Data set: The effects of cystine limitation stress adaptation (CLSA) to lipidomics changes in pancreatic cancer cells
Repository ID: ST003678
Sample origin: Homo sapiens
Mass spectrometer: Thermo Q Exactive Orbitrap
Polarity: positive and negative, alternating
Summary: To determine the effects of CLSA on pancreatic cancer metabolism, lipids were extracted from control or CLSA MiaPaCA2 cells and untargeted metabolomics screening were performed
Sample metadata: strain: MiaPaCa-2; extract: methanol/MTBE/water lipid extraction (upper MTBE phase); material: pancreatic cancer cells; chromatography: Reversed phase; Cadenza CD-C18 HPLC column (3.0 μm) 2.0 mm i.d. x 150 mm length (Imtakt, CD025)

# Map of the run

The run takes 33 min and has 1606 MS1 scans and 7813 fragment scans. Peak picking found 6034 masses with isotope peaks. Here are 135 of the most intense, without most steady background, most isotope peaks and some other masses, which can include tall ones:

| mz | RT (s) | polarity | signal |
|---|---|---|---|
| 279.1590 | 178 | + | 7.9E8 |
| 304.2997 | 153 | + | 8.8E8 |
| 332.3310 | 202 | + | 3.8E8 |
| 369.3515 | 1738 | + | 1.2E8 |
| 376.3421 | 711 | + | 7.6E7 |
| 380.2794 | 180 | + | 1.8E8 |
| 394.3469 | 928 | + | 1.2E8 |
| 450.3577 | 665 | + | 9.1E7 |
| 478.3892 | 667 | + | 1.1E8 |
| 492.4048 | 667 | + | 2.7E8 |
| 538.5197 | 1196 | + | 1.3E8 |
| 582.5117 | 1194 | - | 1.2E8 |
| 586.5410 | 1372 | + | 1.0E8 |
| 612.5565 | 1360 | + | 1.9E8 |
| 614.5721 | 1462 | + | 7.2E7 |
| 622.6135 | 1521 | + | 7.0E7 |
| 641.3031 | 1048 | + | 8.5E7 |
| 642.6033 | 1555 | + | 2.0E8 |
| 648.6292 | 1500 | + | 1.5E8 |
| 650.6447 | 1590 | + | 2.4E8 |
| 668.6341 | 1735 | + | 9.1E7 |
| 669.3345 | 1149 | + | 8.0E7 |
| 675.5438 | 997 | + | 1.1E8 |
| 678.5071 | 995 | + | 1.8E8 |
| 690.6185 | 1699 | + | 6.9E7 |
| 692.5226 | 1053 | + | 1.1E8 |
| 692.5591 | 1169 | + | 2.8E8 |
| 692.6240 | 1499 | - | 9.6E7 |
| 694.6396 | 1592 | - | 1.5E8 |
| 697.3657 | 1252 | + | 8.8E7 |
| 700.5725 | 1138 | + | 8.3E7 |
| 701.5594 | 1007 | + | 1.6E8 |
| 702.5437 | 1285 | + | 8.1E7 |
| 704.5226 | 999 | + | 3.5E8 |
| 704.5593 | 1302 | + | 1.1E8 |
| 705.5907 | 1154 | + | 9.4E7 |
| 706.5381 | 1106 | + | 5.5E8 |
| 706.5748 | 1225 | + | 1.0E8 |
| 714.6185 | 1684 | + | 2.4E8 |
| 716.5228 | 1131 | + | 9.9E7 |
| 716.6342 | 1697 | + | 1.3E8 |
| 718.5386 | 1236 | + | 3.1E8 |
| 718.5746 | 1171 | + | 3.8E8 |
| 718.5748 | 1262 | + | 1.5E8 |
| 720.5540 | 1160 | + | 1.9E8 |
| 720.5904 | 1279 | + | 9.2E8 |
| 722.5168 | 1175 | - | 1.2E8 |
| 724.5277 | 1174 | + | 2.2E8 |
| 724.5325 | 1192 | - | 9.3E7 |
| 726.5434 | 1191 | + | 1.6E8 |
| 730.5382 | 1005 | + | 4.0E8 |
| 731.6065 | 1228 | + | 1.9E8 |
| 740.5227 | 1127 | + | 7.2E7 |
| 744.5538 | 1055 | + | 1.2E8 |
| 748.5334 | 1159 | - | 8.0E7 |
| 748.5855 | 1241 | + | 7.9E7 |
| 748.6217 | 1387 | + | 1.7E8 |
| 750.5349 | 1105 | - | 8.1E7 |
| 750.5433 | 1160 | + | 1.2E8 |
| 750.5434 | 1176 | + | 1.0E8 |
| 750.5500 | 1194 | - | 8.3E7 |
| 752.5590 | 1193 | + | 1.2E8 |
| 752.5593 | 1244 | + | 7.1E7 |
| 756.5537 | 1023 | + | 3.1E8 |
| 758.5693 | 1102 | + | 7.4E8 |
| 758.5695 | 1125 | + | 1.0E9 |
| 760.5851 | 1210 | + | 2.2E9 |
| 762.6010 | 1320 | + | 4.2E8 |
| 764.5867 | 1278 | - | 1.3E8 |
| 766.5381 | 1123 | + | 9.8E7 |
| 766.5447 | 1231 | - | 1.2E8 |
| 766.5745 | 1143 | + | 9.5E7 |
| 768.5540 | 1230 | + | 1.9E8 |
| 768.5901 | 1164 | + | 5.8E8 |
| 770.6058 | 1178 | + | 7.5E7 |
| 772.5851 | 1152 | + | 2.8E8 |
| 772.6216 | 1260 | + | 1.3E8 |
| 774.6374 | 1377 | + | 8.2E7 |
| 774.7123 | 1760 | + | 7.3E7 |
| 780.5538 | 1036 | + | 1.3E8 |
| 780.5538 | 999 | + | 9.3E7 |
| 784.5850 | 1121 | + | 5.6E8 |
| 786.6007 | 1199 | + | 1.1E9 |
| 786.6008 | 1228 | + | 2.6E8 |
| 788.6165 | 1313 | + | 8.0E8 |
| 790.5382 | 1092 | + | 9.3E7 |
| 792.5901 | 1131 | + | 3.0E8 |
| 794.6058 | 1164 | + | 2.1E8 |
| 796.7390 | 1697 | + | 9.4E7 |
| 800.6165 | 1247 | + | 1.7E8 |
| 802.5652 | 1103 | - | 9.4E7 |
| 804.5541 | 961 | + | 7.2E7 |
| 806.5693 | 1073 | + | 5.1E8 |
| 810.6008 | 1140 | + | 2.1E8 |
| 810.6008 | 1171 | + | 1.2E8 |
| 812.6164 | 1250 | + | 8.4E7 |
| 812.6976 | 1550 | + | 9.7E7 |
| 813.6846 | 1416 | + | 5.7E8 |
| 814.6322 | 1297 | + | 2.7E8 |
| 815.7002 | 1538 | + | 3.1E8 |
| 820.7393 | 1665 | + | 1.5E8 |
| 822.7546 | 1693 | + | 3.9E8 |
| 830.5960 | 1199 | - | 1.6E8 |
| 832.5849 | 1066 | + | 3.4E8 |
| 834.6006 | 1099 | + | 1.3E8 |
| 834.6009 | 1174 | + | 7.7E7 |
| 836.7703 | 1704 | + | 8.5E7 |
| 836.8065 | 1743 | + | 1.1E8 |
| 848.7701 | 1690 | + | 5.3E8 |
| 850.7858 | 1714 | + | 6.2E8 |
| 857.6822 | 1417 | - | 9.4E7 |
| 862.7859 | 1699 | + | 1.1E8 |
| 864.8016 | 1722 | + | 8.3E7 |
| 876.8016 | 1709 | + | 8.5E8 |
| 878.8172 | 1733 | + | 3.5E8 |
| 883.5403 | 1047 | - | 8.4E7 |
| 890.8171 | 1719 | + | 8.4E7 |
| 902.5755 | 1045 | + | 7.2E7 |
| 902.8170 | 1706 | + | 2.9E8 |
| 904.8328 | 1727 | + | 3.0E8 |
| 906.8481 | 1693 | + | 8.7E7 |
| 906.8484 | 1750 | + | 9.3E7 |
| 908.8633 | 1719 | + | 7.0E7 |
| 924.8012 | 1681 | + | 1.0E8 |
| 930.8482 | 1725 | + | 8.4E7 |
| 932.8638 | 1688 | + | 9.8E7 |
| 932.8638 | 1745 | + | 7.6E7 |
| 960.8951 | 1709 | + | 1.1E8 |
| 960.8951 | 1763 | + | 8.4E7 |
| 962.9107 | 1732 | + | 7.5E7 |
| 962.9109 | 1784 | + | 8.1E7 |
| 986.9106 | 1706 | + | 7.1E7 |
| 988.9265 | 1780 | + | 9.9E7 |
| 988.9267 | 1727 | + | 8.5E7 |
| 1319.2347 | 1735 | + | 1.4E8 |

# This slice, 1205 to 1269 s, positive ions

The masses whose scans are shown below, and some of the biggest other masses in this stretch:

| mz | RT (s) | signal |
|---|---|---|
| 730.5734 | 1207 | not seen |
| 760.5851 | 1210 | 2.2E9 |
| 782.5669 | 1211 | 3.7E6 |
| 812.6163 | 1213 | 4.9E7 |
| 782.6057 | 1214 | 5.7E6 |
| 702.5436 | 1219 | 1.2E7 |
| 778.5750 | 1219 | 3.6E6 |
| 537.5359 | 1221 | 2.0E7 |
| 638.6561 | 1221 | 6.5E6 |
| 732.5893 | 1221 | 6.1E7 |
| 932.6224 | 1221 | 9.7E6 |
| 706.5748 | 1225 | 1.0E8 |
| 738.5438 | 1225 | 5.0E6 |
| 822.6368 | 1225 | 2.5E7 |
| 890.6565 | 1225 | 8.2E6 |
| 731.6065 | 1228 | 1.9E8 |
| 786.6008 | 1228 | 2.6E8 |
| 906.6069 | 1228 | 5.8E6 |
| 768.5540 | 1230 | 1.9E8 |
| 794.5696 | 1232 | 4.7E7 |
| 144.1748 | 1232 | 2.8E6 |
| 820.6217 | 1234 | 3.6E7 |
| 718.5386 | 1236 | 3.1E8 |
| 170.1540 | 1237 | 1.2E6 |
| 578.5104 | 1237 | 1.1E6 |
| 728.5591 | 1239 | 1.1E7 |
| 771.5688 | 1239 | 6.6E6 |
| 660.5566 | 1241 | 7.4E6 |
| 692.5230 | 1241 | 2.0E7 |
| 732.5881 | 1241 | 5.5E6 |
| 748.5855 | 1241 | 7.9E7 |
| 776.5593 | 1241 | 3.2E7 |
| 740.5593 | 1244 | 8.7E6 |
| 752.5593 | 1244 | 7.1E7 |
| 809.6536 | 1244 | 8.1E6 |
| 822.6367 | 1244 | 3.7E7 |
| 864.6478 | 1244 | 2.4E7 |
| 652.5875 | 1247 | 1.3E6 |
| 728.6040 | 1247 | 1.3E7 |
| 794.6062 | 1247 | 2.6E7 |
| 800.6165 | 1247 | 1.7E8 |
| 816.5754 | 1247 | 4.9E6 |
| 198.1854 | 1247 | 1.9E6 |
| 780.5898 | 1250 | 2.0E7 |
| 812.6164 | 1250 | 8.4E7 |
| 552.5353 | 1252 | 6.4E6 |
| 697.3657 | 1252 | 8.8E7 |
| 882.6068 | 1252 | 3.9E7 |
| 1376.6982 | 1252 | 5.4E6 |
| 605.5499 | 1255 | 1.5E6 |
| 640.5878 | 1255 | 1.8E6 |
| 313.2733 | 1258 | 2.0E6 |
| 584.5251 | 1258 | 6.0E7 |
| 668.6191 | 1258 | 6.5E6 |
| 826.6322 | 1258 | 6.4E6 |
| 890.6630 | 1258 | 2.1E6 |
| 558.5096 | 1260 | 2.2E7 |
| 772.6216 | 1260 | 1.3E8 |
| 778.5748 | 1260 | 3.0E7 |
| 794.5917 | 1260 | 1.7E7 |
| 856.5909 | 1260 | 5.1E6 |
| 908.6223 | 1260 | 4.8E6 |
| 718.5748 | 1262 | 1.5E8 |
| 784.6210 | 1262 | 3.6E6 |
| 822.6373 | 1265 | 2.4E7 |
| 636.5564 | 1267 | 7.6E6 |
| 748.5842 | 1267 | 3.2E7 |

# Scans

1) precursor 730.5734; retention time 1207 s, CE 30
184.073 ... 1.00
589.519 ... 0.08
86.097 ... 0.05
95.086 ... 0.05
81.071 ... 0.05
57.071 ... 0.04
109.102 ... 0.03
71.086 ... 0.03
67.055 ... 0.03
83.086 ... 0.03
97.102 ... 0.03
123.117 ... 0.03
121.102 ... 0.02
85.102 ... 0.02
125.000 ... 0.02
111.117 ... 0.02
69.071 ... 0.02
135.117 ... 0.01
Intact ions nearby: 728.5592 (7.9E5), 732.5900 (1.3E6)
Ion formula C41H81NO7P+; adduct and structure open. Likely class: Glycerophospholipids.
Annotated peaks: 57.071: C4H9+; 81.071: C6H9+; 86.097: C5H12N+; 95.086: C7H11+; 184.073: C5H15NO4P+; 589.519: C38H69O4+

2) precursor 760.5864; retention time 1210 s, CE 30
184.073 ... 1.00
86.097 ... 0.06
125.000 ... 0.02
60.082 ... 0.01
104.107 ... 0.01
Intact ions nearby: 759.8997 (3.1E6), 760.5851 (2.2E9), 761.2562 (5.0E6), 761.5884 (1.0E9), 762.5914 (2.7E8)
[M+H]+ of PC 34:1, C42H82NO8P (rule-based lipid annotation). Only the total of carbons and double bonds is known.
Annotated peaks: 86.097: C5H12N+; 184.073: C5H15NO4P+

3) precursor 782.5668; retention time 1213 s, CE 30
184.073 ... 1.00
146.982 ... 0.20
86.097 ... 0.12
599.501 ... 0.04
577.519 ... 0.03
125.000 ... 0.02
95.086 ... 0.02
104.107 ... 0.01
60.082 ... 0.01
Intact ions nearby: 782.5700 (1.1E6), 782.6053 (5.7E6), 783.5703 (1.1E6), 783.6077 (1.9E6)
Elutes with scan 2, and together they fit one molecule, C42H82NO8P, as [M+H]+ there and [M+Na]+ here. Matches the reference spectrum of PC 34:1: C42H82NO8P, ion [M+Na]+. Sum composition; the individual chains are not resolved. (phosphatidylcholine).
Annotated peaks: 60.082: C3H10N+; 86.097: C5H12N+; 104.107: C5H14NO+; 146.982: C2H5NaO4P+; 599.501: C37H68NaO4+

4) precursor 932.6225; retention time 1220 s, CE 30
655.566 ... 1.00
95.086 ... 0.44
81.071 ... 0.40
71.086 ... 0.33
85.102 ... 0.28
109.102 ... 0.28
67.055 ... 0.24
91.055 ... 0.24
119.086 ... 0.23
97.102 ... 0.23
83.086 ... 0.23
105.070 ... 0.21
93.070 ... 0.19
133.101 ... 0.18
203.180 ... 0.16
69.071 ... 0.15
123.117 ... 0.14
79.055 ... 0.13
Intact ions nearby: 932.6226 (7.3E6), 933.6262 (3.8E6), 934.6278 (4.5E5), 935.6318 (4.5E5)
Level 3: PI 40:4 | C49H87O13P | [M+NH4]+.
Annotated peaks: 67.055: C5H7+; 69.071: C5H9+; 71.086: C5H11+; 79.055: C6H7+; 81.071: C6H9+; 83.086: C6H11+; 85.102: C6H13+; 91.055: C7H7+; 93.070: C7H9+; 95.086: C7H11+; 97.102: C7H13+; 105.070: C8H9+; 109.102: C8H13+; 119.086: C9H11+; 123.117: C9H15+; 133.101: C10H13+; 203.180: C15H23+; 655.566: C43H75O4+

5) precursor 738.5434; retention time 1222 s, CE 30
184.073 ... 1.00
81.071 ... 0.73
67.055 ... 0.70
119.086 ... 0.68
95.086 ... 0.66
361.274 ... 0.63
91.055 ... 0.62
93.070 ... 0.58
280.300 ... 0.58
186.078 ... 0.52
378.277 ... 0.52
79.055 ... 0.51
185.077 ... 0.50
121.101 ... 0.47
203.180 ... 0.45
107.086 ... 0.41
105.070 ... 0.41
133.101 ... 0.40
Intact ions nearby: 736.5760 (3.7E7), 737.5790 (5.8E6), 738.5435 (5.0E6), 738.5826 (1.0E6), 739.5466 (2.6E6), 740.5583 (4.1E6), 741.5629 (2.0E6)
[M+H]+ of PC O-34:5, C42H76NO7P (rule-based lipid annotation).
Annotated peaks: 67.055: C5H7+; 79.055: C6H7+; 81.071: C6H9+; 91.055: C7H7+; 93.070: C7H9+; 95.086: C7H11+; 105.070: C8H9+; 107.086: C8H11+; 119.086: C9H11+; 121.101: C9H13+; 133.101: C10H13+; 184.073: C5H15NO4P+; 203.180: C15H23+; 280.300: C19H38N+; 361.274: C23H37O3+; 378.277: C19H41NO4P+

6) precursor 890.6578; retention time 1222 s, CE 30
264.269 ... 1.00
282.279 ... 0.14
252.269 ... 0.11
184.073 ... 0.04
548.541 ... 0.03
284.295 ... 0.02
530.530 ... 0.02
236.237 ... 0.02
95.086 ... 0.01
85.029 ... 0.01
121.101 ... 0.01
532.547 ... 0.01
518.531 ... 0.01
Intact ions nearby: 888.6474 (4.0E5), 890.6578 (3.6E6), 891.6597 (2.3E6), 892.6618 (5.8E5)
Likely formula C48H91NO13 ([M+H]+, ion C48H92NO13+).
Annotated peaks: 252.269: C17H34N+; 264.269: C18H34N+; 282.279: C18H36NO+

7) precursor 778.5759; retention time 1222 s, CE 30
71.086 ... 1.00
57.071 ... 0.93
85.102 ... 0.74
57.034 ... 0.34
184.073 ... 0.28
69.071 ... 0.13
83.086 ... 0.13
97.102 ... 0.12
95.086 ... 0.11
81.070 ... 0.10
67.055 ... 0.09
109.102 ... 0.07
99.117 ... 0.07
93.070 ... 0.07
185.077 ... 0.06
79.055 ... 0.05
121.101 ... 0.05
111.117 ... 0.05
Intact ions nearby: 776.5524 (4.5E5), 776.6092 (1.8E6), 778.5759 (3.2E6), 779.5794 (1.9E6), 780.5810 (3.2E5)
Ion formula C45H81NO7P+; adduct and structure open.
Annotated peaks: 57.034: C3H5O+; 57.071: C4H9+; 67.055: C5H7+; 69.071: C5H9+; 71.086: C5H11+; 79.055: C6H7+; 81.070: C6H9+; 83.086: C6H11+; 85.102: C6H13+; 93.070: C7H9+; 95.086: C7H11+; 97.102: C7H13+; 99.117: C7H15+; 109.102: C8H13+; 111.117: C8H15+; 121.101: C9H13+; 184.073: C5H15NO4P+

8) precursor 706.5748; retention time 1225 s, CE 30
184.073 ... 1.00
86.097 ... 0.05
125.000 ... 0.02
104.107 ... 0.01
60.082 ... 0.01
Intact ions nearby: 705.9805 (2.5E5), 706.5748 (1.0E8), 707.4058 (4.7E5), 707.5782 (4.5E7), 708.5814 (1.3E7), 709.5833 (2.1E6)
[M+H]+ of PC O-31:0, C39H80NO7P (rule-based lipid annotation).
Annotated peaks: 86.097: C5H12N+; 184.073: C5H15NO4P+

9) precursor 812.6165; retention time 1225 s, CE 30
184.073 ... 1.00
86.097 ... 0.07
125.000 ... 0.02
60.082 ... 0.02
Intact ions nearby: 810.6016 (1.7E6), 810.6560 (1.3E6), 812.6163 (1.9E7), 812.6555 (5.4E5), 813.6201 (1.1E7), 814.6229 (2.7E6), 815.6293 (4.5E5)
[M+H]+ of PC 38:3, C46H86NO8P.
Annotated peaks: 86.097: C5H12N+; 184.073: C5H15NO4P+

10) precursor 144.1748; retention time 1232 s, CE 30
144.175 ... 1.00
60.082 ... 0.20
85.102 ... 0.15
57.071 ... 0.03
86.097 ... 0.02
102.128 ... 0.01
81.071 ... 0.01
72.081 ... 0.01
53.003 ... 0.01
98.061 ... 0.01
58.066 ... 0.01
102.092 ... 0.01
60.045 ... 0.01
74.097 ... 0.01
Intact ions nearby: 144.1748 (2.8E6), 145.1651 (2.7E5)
Ion formula probably C9H22N+. This spectrum alone may not be enough to confirm it.
Annotated peaks: 57.071: C4H9+ (loss of C5H13N); 60.082: C3H10N+ (loss of C6H12); 72.081: C4H10N+ (loss of C5H12); 85.102: C6H13+ (loss of C3H9N); 86.097: C5H12N+ (loss of C4H10); 102.128: C6H16N+ (loss of C3H6); 144.175: precursor

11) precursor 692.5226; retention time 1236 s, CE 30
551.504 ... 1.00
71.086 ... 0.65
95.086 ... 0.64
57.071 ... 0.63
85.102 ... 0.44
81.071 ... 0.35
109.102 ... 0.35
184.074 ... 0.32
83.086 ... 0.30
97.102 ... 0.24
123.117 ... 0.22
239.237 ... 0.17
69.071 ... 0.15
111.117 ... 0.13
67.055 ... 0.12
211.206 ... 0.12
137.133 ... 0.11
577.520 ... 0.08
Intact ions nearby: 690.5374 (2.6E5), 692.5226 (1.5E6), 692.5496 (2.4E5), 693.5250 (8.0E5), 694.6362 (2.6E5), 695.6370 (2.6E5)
Ion formula C37H75NO8P+; adduct and structure open. A better scan would help confirm this.
Annotated peaks: 57.071: C4H9+; 67.055: C5H7+; 69.071: C5H9+; 71.086: C5H11+; 81.071: C6H9+; 83.086: C6H11+; 85.102: C6H13+; 95.086: C7H11+; 97.102: C7H13+; 109.102: C8H13+; 111.117: C8H15+; 123.117: C9H15+; 137.133: C10H17+; 184.074: C5H15NO4P+; 211.206: C14H27O+; 239.237: C16H31O+; 551.504: C35H67O4+

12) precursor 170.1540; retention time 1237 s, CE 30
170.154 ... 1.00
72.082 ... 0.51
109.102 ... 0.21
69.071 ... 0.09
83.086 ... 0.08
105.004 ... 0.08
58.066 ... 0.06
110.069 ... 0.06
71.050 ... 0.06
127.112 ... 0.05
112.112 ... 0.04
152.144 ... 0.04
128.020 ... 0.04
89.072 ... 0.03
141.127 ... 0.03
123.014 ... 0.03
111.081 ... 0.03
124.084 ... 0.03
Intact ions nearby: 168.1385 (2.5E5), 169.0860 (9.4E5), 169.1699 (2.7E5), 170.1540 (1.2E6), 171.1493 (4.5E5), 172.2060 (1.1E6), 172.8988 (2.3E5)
Likely formula C10H19NO ([M+H]+, ion C10H20NO+).
Annotated peaks: 58.066: C3H8N+; 69.071: C5H9+; 71.050: C4H7O+ (loss of C6H13N); 72.082: C4H10N+ (loss of C6H10O); 83.086: C6H11+ (loss of C4H9NO); 109.102: C8H13+ (loss of C2H7NO); 111.081: C7H11O+ (loss of C3H9N); 112.112: C7H14N+ (loss of C3H6O); 127.112: C8H15O+ (loss of C2H5N); 141.127: C9H17O+ (loss of CH3N); 152.144: C10H18N+ (loss of H2O); 170.154: precursor

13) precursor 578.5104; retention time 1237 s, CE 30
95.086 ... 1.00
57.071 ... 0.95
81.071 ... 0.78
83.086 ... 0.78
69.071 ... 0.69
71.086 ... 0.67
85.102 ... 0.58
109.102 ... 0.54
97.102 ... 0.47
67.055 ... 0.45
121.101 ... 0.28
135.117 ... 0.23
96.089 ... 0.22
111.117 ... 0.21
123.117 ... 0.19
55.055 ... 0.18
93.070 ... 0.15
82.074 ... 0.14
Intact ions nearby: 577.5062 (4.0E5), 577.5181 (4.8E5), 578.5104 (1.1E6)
Low-mass fragments fit 135.117 C10H15+, 123.117 C9H15+, 121.101 C9H13+, 111.117 C8H15+, 109.102 C8H13+, 97.102 C7H13+, 95.086 C7H11+, 93.070 C7H9+, 85.102 C6H13+, 83.086 C6H11+, 81.071 C6H9+.

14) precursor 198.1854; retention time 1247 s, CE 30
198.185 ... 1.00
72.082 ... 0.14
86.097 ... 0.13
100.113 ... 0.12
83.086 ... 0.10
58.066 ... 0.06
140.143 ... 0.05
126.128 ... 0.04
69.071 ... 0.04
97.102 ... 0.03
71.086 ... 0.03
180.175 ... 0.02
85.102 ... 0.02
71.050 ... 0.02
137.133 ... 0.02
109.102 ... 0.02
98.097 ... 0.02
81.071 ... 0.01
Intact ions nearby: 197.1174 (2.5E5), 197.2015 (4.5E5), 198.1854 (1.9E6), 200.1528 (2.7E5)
Likely formula C12H23NO ([M+H]+, ion C12H24NO+).
Annotated peaks: 58.066: C3H8N+; 69.071: C5H9+; 71.050: C4H7O+; 71.086: C5H11+; 72.082: C4H10N+; 81.071: C6H9+; 83.086: C6H11+; 85.102: C6H13+; 86.097: C5H12N+; 97.102: C7H13+; 98.097: C6H12N+; 100.113: C6H14N+ (loss of C6H10O); 109.102: C8H13+ (loss of C4H11NO); 126.128: C8H16N+ (loss of C4H8O); 137.133: C10H17+ (loss of C2H7NO); 140.143: C9H18N+ (loss of C3H6O); 180.175: C12H22N+ (loss of H2O); 198.185: precursor

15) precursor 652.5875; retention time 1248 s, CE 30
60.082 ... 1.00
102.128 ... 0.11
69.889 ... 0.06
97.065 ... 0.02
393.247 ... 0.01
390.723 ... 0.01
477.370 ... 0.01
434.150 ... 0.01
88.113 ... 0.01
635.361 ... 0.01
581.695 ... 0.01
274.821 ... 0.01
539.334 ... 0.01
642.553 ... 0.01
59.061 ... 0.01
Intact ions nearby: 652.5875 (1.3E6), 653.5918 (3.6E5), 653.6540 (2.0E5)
Ion formula probably C40H78NO5+.
Annotated peaks: 60.082: C3H10N+; 102.128: C6H16N+

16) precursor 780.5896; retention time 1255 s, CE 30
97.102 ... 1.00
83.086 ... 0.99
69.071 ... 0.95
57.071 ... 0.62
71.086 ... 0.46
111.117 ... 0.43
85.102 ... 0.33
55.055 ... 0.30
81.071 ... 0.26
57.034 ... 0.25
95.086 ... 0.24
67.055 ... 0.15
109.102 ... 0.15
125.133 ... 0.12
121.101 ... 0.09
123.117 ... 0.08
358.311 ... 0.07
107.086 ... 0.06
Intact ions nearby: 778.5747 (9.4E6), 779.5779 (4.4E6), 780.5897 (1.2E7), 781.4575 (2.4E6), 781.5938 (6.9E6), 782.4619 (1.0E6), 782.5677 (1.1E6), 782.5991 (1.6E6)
Ion formula probably C45H83NO7P+.
Annotated peaks: 55.055: C4H7+; 57.034: C3H5O+; 57.071: C4H9+; 67.055: C5H7+; 69.071: C5H9+; 71.086: C5H11+; 81.071: C6H9+; 83.086: C6H11+; 85.102: C6H13+; 95.086: C7H11+; 97.102: C7H13+; 107.086: C8H11+; 109.102: C8H13+; 111.117: C8H15+; 121.101: C9H13+; 123.117: C9H15+; 125.133: C9H17+; 358.311: C24H40NO+

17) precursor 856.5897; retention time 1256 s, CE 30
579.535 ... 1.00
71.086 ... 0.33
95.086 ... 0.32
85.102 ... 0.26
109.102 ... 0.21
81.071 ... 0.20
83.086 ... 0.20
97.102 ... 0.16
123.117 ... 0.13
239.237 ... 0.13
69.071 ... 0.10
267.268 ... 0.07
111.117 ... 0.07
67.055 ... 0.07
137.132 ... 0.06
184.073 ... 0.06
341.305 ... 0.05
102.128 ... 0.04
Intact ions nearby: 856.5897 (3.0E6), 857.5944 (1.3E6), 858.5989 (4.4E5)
phosphatidylinositol; PI 34:0; C43H83O13P; [M+NH4]+.
Annotated peaks: 67.055: C5H7+; 69.071: C5H9+; 71.086: C5H11+; 81.071: C6H9+; 83.086: C6H11+; 85.102: C6H13+; 95.086: C7H11+; 97.102: C7H13+; 109.102: C8H13+; 111.117: C8H15+; 123.117: C9H15+; 137.132: C10H17+; 239.237: C16H31O+; 267.268: C18H35O+; 341.305: C21H41O3+; 579.535: C37H71O4+

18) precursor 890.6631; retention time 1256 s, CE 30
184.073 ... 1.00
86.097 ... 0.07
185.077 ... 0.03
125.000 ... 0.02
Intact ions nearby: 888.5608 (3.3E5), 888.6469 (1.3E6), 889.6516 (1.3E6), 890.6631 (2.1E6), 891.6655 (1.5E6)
[M+H]+ of PC 44:6, C52H92NO8P.
Annotated peaks: 86.097: C5H12N+; 184.073: C5H15NO4P+

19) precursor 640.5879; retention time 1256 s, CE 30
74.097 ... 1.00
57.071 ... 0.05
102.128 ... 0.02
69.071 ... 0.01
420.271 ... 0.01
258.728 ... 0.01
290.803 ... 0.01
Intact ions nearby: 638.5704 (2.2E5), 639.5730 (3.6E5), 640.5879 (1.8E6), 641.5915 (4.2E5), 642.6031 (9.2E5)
Ion formula C39H78NO5+; adduct and structure open. Likely class: Fatty Acyls.
Annotated peaks: 57.071: C4H9+; 74.097: C4H12N+

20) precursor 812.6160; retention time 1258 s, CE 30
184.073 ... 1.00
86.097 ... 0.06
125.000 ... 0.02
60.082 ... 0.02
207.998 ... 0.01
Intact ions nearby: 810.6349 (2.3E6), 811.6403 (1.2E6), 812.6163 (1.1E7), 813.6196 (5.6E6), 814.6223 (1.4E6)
PC 38:3, C46H86NO8P, [M+H]+; phosphatidylcholine by its class-specific fragments. Sum composition; the individual chains are not resolved.
Annotated peaks: 86.097: C5H12N+; 184.073: C5H15NO4P+

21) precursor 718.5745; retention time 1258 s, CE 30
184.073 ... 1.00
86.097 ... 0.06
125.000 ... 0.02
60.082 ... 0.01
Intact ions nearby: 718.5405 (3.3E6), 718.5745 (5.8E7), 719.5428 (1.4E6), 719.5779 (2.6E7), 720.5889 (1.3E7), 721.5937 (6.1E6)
Likely formula C40H80NO7P ([M+H]+, ion C40H81NO7P+). Likely class: Glycerophospholipids.
Annotated peaks: 86.097: C5H12N+; 184.073: C5H15NO4P+

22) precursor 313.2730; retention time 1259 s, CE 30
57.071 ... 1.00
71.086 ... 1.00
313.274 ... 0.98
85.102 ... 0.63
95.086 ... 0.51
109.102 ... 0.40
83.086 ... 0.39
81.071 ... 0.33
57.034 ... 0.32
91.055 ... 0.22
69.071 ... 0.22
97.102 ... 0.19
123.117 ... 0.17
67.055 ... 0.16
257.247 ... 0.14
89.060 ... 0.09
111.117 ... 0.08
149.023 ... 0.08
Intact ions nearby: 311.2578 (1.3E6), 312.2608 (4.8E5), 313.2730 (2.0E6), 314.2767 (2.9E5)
Ion formula C19H37O3+; adduct and structure open. Likely class: Glycerolipids. May be an in-source fragment.
Annotated peaks: 57.034: C3H5O+; 57.071: C4H9+; 67.055: C5H7+; 69.071: C5H9+; 71.086: C5H11+; 81.071: C6H9+; 83.086: C6H11+; 85.102: C6H13+; 91.055: C7H7+; 95.086: C7H11+; 97.102: C7H13+; 109.102: C8H13+; 111.117: C8H15+; 123.117: C9H15+; 257.247: C16H33O2+ (loss of C3H4O); 313.274: precursor

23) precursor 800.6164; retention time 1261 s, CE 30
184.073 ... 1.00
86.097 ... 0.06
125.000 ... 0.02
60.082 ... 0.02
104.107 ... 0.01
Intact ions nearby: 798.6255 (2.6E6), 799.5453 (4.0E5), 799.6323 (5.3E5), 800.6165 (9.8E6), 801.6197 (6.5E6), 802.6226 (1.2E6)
Ion formula C45H87NO8P+; adduct and structure open. Likely class: Glycerophospholipids.
Annotated peaks: 86.097: C5H12N+; 184.073: C5H15NO4P+

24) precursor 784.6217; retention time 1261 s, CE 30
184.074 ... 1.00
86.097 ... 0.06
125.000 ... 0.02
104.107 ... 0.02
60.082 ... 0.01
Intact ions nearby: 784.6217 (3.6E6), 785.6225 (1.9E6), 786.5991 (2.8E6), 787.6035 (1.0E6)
Ion formula C45H87NO7P+; adduct and structure open. Likely class: Glycerophospholipids.
Annotated peaks: 86.097: C5H12N+; 184.074: C5H15NO4P+

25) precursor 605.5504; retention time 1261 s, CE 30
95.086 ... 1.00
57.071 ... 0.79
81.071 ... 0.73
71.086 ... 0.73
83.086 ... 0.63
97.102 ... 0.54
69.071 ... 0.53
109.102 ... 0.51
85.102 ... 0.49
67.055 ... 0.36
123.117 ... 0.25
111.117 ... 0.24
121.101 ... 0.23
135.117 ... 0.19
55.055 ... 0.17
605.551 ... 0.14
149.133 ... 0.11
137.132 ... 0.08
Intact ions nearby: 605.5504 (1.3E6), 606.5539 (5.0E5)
Likely formula C39H74O5 ([M+H-H2O]+, ion C39H73O4+). Likely class: Glycerolipids.
Annotated peaks: 55.055: C4H7+; 57.071: C4H9+; 67.055: C5H7+; 69.071: C5H9+; 71.086: C5H11+; 81.071: C6H9+; 83.086: C6H11+; 85.102: C6H13+; 95.086: C7H11+; 97.102: C7H13+; 109.102: C8H13+; 111.117: C8H15+; 121.101: C9H13+; 123.117: C9H15+; 135.117: C10H15+; 137.132: C10H17+; 149.133: C11H17+; 605.551: precursor

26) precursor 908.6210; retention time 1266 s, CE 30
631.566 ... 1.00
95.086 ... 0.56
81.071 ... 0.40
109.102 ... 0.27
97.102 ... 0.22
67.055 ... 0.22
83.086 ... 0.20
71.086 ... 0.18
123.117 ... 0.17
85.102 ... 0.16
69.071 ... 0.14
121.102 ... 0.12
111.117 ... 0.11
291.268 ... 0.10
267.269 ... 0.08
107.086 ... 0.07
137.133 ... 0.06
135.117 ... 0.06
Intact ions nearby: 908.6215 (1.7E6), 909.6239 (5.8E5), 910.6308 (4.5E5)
phosphatidylinositol; PI 38:2; C47H87O13P; [M+NH4]+.
Annotated peaks: 67.055: C5H7+; 69.071: C5H9+; 71.086: C5H11+; 81.071: C6H9+; 83.086: C6H11+; 85.102: C6H13+; 95.086: C7H11+; 97.102: C7H13+; 107.086: C8H11+; 109.102: C8H13+; 111.117: C8H15+; 121.102: C9H13+; 123.117: C9H15+; 135.117: C10H15+; 137.133: C10H17+; 267.269: C18H35O+; 291.268: C20H35O+; 631.566: C41H75O4+

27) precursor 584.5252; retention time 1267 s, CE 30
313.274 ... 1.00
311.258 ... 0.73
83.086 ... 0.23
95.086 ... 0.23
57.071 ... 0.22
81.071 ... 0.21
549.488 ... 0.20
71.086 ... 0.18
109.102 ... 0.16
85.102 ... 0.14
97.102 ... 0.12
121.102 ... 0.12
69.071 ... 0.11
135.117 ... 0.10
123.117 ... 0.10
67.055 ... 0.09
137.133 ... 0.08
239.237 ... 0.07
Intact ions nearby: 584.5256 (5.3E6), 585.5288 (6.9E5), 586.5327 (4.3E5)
Fragments are those of a diacylglycerol. Mass fits DG 16:0_16:1, C35H66O5, as [M+NH4]+.
Annotated peaks: 57.071: C4H9+; 67.055: C5H7+; 69.071: C5H9+; 71.086: C5H11+; 81.071: C6H9+; 83.086: C6H11+; 85.102: C6H13+; 95.086: C7H11+; 97.102: C7H13+; 109.102: C8H13+; 121.102: C9H13+; 123.117: C9H15+; 135.117: C10H15+; 137.133: C10H17+; 239.237: C16H31O+; 311.258: C19H35O3+; 313.274: C19H37O3+; 549.488: C35H65O4+ (loss of H2O + NH3)

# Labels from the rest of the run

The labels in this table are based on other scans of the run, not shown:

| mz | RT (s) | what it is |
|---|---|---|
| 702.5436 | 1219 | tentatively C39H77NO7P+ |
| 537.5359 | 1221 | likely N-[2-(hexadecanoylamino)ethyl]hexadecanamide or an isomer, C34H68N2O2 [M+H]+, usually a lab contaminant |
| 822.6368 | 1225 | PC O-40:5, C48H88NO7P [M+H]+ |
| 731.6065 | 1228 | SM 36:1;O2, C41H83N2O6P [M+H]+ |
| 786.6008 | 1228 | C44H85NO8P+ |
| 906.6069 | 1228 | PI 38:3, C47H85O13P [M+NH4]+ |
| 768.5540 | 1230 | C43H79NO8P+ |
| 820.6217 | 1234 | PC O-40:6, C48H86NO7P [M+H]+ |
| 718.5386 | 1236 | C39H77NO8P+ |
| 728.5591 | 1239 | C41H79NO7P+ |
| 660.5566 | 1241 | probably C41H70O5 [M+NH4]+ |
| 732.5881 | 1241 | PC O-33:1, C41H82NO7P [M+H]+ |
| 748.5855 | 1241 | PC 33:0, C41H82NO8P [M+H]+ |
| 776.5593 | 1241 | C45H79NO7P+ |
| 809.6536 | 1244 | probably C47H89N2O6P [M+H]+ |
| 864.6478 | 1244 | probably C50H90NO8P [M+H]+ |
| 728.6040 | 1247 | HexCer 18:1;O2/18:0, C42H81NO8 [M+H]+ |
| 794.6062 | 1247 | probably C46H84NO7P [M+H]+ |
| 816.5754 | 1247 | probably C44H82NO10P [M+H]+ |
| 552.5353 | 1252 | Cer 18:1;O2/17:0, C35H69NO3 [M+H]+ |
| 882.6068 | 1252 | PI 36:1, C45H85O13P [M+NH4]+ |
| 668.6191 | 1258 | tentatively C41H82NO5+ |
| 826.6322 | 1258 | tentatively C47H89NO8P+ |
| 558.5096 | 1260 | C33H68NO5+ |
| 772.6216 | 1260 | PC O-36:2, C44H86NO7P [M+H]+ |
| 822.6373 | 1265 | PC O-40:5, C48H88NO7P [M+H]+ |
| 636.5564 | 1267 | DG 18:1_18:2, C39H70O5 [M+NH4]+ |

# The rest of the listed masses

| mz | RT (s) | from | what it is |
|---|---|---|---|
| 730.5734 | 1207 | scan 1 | C41H81NO7P+ (not in the survey scan, so doubtful) |
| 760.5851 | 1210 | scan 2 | PC 34:1, C42H82NO8P [M+H]+ |
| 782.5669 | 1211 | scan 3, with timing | probably [M+Na]+ of the molecule that gives 760.5851 (PC 34:1) |
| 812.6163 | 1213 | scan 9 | PC 38:3, C46H86NO8P [M+H]+ |
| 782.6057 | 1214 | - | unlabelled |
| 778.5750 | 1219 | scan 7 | C45H81NO7P+ |
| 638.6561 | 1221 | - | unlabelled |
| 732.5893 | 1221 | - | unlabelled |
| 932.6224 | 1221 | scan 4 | PI 40:4, C49H87O13P [M+NH4]+ |
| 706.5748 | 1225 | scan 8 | PC O-31:0, C39H80NO7P [M+H]+ |
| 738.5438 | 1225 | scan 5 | PC O-34:5, C42H76NO7P [M+H]+ |
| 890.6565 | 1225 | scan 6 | probably C48H91NO13 [M+H]+ |
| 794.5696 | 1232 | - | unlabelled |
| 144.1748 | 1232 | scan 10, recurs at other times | tentatively C9H22N+ (perhaps background, or a peak's tail) |
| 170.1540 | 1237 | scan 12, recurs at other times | probably C10H19NO [M+H]+ (perhaps background, or a peak's tail) |
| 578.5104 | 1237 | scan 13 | unlabelled |
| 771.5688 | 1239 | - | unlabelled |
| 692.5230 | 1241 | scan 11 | probably C37H75NO8P+ |
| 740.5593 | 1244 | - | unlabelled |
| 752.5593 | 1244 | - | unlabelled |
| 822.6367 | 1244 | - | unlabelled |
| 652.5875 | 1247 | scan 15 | tentatively C40H78NO5+ |
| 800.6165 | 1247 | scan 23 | C45H87NO8P+ |
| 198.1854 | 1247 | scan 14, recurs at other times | probably C12H23NO [M+H]+ (perhaps background, or a peak's tail) |
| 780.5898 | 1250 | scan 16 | tentatively C45H83NO7P+ |
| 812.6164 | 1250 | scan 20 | PC 38:3, C46H86NO8P [M+H]+ |
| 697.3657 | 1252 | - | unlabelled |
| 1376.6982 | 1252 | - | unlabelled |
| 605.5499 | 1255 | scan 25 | probably C39H74O5 [M+H-H2O]+ |
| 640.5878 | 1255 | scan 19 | C39H78NO5+ |
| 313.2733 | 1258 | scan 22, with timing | C19H37O3+, probably an in-source fragment of the molecule that gives 584.5251 (DG 16:0_16:1) |
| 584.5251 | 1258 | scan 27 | DG 16:0_16:1, C35H66O5 [M+NH4]+ |
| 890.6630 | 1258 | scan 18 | PC 44:6, C52H92NO8P [M+H]+ |
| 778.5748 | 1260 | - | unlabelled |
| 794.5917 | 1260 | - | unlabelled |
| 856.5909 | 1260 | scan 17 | PI 34:0, C43H83O13P [M+NH4]+ |
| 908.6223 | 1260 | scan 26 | PI 38:2, C47H87O13P [M+NH4]+ |
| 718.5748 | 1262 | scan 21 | probably C40H80NO7P [M+H]+ |
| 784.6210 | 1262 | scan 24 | C45H87NO7P+ |
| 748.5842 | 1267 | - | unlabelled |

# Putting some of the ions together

- At 1210 s, 2 masses probably come from one molecule, PC 34:1 (C42H82NO8P): 760.5851 [M+H]+ and 782.5669 [M+Na]+.
- At 1258 s, 2 masses probably come from one molecule, DG 16:0_16:1 (C35H66O5): 584.5251 [M+NH4]+ and 313.2733 fragment.